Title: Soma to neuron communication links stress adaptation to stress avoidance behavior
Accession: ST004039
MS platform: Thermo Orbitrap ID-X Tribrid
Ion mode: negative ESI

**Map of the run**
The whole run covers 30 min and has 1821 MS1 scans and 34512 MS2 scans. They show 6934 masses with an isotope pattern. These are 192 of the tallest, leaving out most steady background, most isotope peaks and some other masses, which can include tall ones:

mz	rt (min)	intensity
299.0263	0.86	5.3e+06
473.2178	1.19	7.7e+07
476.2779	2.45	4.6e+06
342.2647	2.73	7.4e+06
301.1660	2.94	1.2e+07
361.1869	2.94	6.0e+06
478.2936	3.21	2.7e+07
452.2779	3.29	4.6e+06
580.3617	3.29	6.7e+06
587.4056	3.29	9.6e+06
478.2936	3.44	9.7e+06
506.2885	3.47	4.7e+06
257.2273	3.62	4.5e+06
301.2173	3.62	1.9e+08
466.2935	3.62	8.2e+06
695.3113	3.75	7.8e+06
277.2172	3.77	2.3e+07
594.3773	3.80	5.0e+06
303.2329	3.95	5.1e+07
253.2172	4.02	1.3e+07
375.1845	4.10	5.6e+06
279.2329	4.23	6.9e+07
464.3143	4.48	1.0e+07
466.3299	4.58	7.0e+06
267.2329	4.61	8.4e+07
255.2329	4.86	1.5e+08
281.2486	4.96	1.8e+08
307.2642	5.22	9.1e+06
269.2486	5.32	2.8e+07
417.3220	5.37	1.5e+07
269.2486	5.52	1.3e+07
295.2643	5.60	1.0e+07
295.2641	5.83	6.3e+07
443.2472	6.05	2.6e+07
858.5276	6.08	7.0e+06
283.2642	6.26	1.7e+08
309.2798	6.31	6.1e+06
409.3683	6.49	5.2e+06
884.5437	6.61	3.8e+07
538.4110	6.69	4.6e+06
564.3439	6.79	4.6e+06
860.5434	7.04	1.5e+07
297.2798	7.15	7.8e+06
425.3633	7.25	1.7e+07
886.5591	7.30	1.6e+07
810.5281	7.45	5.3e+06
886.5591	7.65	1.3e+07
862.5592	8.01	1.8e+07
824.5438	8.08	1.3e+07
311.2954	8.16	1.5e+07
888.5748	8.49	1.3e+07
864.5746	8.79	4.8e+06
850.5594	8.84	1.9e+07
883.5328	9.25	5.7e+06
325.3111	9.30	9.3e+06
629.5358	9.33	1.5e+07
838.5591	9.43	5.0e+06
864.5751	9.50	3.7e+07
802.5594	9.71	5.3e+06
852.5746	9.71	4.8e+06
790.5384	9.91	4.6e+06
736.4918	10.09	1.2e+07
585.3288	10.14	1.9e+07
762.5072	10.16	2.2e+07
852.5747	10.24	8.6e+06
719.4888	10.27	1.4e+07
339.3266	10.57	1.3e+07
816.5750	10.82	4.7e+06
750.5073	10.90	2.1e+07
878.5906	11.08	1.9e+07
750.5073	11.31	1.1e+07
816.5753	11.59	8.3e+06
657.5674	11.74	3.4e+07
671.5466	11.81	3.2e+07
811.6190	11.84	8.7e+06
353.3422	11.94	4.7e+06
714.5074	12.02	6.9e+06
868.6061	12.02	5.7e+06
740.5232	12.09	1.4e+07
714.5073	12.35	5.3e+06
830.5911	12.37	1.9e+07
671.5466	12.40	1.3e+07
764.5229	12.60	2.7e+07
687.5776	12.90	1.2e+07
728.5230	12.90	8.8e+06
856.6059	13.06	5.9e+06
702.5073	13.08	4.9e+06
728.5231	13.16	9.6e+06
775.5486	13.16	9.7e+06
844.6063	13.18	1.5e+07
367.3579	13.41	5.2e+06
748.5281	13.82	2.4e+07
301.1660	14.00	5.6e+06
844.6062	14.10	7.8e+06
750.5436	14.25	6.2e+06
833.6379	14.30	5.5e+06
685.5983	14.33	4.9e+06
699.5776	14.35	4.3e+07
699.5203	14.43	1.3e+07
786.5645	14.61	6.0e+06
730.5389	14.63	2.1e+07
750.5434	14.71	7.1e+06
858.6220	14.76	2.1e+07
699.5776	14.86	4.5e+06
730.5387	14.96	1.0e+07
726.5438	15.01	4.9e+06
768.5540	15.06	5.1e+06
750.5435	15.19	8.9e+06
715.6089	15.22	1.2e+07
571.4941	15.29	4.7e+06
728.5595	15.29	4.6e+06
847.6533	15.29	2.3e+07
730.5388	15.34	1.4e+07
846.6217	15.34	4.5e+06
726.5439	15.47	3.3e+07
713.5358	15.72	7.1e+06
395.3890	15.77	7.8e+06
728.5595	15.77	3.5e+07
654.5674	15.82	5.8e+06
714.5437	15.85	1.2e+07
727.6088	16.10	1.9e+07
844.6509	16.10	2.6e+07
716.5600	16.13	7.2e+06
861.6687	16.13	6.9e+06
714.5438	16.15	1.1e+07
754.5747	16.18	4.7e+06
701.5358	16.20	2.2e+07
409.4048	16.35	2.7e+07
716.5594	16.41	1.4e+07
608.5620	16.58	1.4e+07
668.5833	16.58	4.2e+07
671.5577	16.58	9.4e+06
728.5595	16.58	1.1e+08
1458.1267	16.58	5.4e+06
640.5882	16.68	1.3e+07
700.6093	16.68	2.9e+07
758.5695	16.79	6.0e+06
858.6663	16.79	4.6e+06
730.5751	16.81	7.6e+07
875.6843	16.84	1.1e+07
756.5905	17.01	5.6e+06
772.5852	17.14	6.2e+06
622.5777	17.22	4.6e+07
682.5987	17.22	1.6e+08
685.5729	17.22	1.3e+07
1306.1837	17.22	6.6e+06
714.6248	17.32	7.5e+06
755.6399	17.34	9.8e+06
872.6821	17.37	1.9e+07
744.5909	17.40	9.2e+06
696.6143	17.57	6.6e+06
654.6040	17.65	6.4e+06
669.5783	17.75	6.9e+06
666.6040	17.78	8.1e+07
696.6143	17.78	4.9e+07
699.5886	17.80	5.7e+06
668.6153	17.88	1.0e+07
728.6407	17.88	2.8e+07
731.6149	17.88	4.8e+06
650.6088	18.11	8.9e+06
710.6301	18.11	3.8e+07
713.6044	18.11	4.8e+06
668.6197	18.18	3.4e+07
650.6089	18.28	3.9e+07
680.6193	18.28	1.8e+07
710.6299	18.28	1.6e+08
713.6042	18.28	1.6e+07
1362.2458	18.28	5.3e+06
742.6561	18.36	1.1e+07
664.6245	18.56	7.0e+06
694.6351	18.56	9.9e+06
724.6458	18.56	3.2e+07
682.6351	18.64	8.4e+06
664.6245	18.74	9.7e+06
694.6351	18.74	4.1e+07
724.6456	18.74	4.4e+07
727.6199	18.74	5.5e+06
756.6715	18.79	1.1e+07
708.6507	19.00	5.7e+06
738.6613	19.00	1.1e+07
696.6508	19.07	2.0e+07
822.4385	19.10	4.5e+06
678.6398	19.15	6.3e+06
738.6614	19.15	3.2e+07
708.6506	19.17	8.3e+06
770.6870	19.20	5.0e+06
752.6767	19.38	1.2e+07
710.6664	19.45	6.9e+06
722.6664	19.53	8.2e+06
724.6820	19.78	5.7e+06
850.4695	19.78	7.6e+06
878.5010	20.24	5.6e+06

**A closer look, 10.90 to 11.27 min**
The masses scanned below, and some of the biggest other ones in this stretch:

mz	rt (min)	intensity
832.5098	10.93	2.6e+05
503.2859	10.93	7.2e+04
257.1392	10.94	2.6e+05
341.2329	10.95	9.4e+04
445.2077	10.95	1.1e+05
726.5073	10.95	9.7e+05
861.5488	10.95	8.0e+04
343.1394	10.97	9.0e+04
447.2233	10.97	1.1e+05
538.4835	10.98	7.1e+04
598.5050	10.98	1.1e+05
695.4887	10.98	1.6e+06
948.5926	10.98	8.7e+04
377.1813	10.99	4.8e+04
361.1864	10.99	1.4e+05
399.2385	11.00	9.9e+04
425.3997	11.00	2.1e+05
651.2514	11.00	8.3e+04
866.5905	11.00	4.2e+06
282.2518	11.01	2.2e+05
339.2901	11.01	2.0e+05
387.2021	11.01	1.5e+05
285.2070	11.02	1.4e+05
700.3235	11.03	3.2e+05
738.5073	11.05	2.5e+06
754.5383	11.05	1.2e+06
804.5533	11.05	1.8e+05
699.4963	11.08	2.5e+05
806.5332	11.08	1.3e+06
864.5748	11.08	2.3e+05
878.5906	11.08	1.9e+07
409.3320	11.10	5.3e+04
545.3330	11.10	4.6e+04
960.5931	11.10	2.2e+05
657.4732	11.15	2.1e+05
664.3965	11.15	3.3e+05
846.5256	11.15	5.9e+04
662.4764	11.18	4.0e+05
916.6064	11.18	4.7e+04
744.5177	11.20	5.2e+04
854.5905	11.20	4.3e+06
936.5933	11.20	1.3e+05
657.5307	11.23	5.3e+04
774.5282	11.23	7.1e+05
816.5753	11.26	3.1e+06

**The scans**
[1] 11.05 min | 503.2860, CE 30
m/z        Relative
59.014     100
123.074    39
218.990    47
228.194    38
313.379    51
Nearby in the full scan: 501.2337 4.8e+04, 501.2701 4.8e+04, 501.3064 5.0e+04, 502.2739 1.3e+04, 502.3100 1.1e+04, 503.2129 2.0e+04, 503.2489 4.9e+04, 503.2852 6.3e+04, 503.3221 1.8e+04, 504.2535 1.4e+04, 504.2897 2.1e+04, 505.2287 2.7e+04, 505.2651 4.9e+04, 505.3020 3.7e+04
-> Tentative composition C25H43O10-. This ion alone may not settle the call. Much of the strong signal is not assigned to this ion. The spectrum may be mixed.

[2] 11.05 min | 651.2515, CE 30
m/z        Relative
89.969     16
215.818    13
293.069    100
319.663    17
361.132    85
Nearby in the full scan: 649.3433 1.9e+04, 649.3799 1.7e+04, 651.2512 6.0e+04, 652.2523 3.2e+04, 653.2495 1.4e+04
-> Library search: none. Ranked ion formulas (unconfirmed): C29H47O12S2- 0.10.

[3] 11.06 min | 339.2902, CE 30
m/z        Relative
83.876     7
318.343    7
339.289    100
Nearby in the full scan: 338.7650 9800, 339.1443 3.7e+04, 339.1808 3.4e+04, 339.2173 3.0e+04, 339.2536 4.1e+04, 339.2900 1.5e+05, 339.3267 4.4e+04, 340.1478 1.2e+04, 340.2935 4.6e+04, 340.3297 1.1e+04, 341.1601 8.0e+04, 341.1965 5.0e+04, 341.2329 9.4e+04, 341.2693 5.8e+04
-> Tentative composition C21H39O3-. This scan alone may not settle the call. The spectrum may be mixed.

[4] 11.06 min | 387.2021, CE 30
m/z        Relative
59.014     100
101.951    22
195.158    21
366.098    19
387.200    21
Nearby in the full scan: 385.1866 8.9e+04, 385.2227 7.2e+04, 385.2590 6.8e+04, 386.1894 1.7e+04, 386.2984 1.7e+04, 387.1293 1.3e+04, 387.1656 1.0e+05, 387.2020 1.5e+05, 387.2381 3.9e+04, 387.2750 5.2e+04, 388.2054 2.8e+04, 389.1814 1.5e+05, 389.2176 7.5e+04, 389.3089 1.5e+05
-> Tentative composition C19H31O8-. The spectrum may be mixed.
Annotated peaks:
- m/z 387.200 precursor
- m/z 59.014 C2H3O2-

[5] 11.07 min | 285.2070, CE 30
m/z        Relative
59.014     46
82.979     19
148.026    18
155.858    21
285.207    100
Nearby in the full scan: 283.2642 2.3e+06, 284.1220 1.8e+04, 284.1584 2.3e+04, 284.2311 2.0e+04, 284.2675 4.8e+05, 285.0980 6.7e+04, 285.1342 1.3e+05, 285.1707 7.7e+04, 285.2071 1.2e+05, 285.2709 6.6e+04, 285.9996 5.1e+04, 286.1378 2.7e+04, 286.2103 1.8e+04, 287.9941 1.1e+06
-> Composition C16H29O4-; not identified further. The spectrum may be mixed.

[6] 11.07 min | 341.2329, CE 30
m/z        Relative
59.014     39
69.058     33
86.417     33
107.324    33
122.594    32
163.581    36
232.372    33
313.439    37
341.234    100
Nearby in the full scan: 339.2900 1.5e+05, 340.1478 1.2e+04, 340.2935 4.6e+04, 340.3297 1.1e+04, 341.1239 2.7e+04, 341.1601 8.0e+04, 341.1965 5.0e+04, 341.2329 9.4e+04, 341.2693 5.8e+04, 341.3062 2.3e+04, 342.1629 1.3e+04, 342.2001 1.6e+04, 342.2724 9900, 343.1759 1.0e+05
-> Composition C19H33O5-; not identified further. This scan alone may not settle the call. Much of the strong signal is not assigned to this ion. The spectrum may be mixed.

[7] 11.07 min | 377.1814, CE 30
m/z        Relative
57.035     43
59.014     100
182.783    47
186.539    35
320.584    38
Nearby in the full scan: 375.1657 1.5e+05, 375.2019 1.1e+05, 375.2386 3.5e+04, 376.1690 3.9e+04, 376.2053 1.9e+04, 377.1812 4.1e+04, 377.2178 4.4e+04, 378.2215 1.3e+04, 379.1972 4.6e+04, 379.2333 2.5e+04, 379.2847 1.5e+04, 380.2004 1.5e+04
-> Tentative composition C17H29O9-. The spectrum may be mixed.
Annotated peaks:
- m/z 59.014 C2H3O2-
- m/z 57.035 C3H5O-

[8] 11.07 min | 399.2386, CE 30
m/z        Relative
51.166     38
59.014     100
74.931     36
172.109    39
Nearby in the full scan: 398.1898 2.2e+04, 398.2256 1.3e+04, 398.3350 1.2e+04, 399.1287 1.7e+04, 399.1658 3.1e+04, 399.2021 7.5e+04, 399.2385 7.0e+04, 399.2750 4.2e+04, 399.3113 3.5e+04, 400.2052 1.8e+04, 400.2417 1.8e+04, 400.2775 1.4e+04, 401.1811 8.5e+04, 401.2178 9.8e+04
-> Tentative composition C21H35O7-. The spectrum may be mixed.

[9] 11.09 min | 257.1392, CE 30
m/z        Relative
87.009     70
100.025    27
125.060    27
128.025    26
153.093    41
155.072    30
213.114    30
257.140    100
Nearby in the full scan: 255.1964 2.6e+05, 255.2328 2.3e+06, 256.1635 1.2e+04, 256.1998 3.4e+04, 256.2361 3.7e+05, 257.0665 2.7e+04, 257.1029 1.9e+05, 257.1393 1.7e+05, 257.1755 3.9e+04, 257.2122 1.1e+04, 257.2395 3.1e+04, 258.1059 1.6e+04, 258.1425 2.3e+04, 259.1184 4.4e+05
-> Tentative composition C13H21O5-. The spectrum may be mixed.
Annotated peaks:
- m/z 257.140 precursor
- m/z 213.114 C11H17O4- loss of C2H4O
- m/z 155.072 C8H11O3-
- m/z 153.093 C9H13O2-
- m/z 125.060 C7H9O2-
- m/z 87.009 C3H3O3-

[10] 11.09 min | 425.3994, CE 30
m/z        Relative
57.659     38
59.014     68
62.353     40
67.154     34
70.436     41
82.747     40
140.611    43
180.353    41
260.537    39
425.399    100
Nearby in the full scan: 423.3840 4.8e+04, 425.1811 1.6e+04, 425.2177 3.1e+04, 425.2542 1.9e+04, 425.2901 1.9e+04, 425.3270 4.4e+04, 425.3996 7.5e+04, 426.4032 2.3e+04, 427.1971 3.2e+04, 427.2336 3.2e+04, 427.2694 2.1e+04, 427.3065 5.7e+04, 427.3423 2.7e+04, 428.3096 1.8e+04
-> Tentative composition C27H53O3-. This scan alone may not settle the call. Much of the strong signal is not assigned to this ion. The spectrum may be mixed.

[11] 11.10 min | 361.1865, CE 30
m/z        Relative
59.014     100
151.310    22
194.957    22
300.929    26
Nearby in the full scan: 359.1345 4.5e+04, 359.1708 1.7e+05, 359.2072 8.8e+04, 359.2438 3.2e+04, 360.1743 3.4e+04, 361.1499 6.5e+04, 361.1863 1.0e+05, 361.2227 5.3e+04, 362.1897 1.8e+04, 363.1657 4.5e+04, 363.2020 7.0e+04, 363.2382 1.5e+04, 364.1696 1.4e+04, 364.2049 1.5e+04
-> Composition C17H29O8-; not identified further. The spectrum may be mixed.
Annotated peaks:
- m/z 59.014 C2H3O2-

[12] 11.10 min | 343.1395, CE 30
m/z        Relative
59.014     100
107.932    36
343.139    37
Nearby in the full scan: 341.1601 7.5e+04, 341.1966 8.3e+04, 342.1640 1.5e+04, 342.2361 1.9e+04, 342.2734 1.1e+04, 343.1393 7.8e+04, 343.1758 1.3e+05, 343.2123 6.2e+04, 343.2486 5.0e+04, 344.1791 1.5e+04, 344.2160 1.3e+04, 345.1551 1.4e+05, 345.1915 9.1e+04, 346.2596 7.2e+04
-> Composition C16H23O8-; not identified further. This scan alone may not settle the call. The spectrum may be mixed.
Annotated peaks:
- m/z 343.139 precursor
- m/z 59.014 C2H3O2-

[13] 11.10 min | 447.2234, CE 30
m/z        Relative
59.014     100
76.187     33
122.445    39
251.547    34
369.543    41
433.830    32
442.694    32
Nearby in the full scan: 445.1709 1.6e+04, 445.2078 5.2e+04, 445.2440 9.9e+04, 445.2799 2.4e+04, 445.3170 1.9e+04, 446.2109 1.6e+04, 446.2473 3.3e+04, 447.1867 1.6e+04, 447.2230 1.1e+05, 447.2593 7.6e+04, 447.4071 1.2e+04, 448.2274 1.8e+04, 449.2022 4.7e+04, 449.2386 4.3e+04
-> Composition C21H35O10-; not identified further. This scan alone may not settle the call. Much of the strong signal is not assigned to this ion.

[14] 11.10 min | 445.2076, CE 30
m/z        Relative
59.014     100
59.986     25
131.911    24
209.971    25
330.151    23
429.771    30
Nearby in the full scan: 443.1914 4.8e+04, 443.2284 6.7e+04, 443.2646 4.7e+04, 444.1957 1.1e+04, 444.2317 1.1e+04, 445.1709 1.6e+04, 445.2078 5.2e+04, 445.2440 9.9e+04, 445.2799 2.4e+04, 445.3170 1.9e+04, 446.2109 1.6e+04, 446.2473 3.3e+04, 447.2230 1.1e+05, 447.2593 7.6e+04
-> Tentative composition C21H33O10-. This scan alone may not settle the call. The spectrum may be mixed.
Annotated peaks:
- m/z 59.014 C2H3O2-

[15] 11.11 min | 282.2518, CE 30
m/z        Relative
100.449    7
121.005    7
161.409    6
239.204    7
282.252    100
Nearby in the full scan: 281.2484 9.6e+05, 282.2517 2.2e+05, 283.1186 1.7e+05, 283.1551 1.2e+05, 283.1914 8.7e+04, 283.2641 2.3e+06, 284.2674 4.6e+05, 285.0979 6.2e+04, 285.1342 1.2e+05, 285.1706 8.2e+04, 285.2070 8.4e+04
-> Tentative composition C18H33O2-. The selected precursor is its M+1 isotope peak.

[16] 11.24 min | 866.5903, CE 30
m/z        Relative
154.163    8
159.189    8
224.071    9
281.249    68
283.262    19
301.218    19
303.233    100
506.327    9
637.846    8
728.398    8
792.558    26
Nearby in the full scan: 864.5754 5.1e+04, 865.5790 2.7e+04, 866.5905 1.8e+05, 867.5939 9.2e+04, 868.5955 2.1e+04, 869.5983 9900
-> Lipid: PC 18:1_20:4 (C46H82NO8P, [M+CH3COO]-).
Annotated peaks:
- m/z 303.233 C20H31O2-
- m/z 301.218 C20H29O2-
- m/z 281.249 C18H33O2-

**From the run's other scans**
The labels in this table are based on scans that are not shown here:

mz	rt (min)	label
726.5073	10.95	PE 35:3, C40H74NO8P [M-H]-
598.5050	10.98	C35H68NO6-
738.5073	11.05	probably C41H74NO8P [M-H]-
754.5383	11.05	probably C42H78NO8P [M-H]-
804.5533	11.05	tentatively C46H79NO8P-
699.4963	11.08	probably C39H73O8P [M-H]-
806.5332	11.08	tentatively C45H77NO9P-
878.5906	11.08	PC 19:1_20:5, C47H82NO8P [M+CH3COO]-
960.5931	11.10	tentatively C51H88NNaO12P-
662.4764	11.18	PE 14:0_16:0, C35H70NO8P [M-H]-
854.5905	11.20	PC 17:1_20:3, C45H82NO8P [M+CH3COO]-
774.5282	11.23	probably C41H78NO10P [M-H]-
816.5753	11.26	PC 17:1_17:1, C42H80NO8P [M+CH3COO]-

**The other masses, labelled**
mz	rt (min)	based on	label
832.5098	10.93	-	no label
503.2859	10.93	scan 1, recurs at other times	tentatively C25H43O10- (the spectrum may be mixed) (perhaps background, or a peak's tail)
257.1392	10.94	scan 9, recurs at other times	tentatively C13H21O5- (the spectrum may be mixed) (perhaps background, or a peak's tail)
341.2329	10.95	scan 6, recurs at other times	probably C19H33O5- (the spectrum may be mixed) (perhaps background, or a peak's tail)
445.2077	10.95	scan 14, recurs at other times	tentatively C21H33O10- (the spectrum may be mixed) (perhaps background, or a peak's tail)
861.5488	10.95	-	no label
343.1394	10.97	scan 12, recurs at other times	probably C16H23O8- (the spectrum may be mixed) (perhaps background, or a peak's tail)
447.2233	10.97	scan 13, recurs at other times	probably C21H35O10- (the spectrum may be mixed) (perhaps background, or a peak's tail)
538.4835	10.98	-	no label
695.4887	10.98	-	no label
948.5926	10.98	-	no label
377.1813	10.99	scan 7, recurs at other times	tentatively C17H29O9- (the spectrum may be mixed) (perhaps background, or a peak's tail)
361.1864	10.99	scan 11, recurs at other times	C17H29O8- (the spectrum may be mixed) (perhaps background, or a peak's tail)
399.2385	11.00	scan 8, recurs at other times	tentatively C21H35O7- (the spectrum may be mixed) (perhaps background, or a peak's tail)
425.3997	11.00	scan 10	tentatively C27H53O3- (the spectrum may be mixed)
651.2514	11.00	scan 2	no label
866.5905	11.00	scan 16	PC 18:1_20:4, C46H82NO8P [M+CH3COO]-
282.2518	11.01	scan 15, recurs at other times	perhaps an isotope peak of C18H33O2- (perhaps background, or a peak's tail)
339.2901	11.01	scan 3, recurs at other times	tentatively C21H39O3- (the spectrum may be mixed) (perhaps background, or a peak's tail)
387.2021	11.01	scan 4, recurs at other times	tentatively C19H31O8- (the spectrum may be mixed) (perhaps background, or a peak's tail)
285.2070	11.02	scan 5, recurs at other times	probably C16H29O4- (the spectrum may be mixed) (perhaps background, or a peak's tail)
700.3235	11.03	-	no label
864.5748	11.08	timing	probably [M+HCOO]- of the molecule that gives 878.5906 (PC 19:1_20:5)
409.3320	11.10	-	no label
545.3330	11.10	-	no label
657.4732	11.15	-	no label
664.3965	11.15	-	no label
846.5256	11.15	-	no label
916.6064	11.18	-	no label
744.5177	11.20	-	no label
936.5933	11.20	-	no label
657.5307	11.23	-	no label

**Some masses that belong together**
- At 11.08 min, 2 masses probably come from one molecule, PC 19:1_20:5 (C47H82NO8P): 878.5906 [M+CH3COO]- and 864.5748 [M+HCOO]-.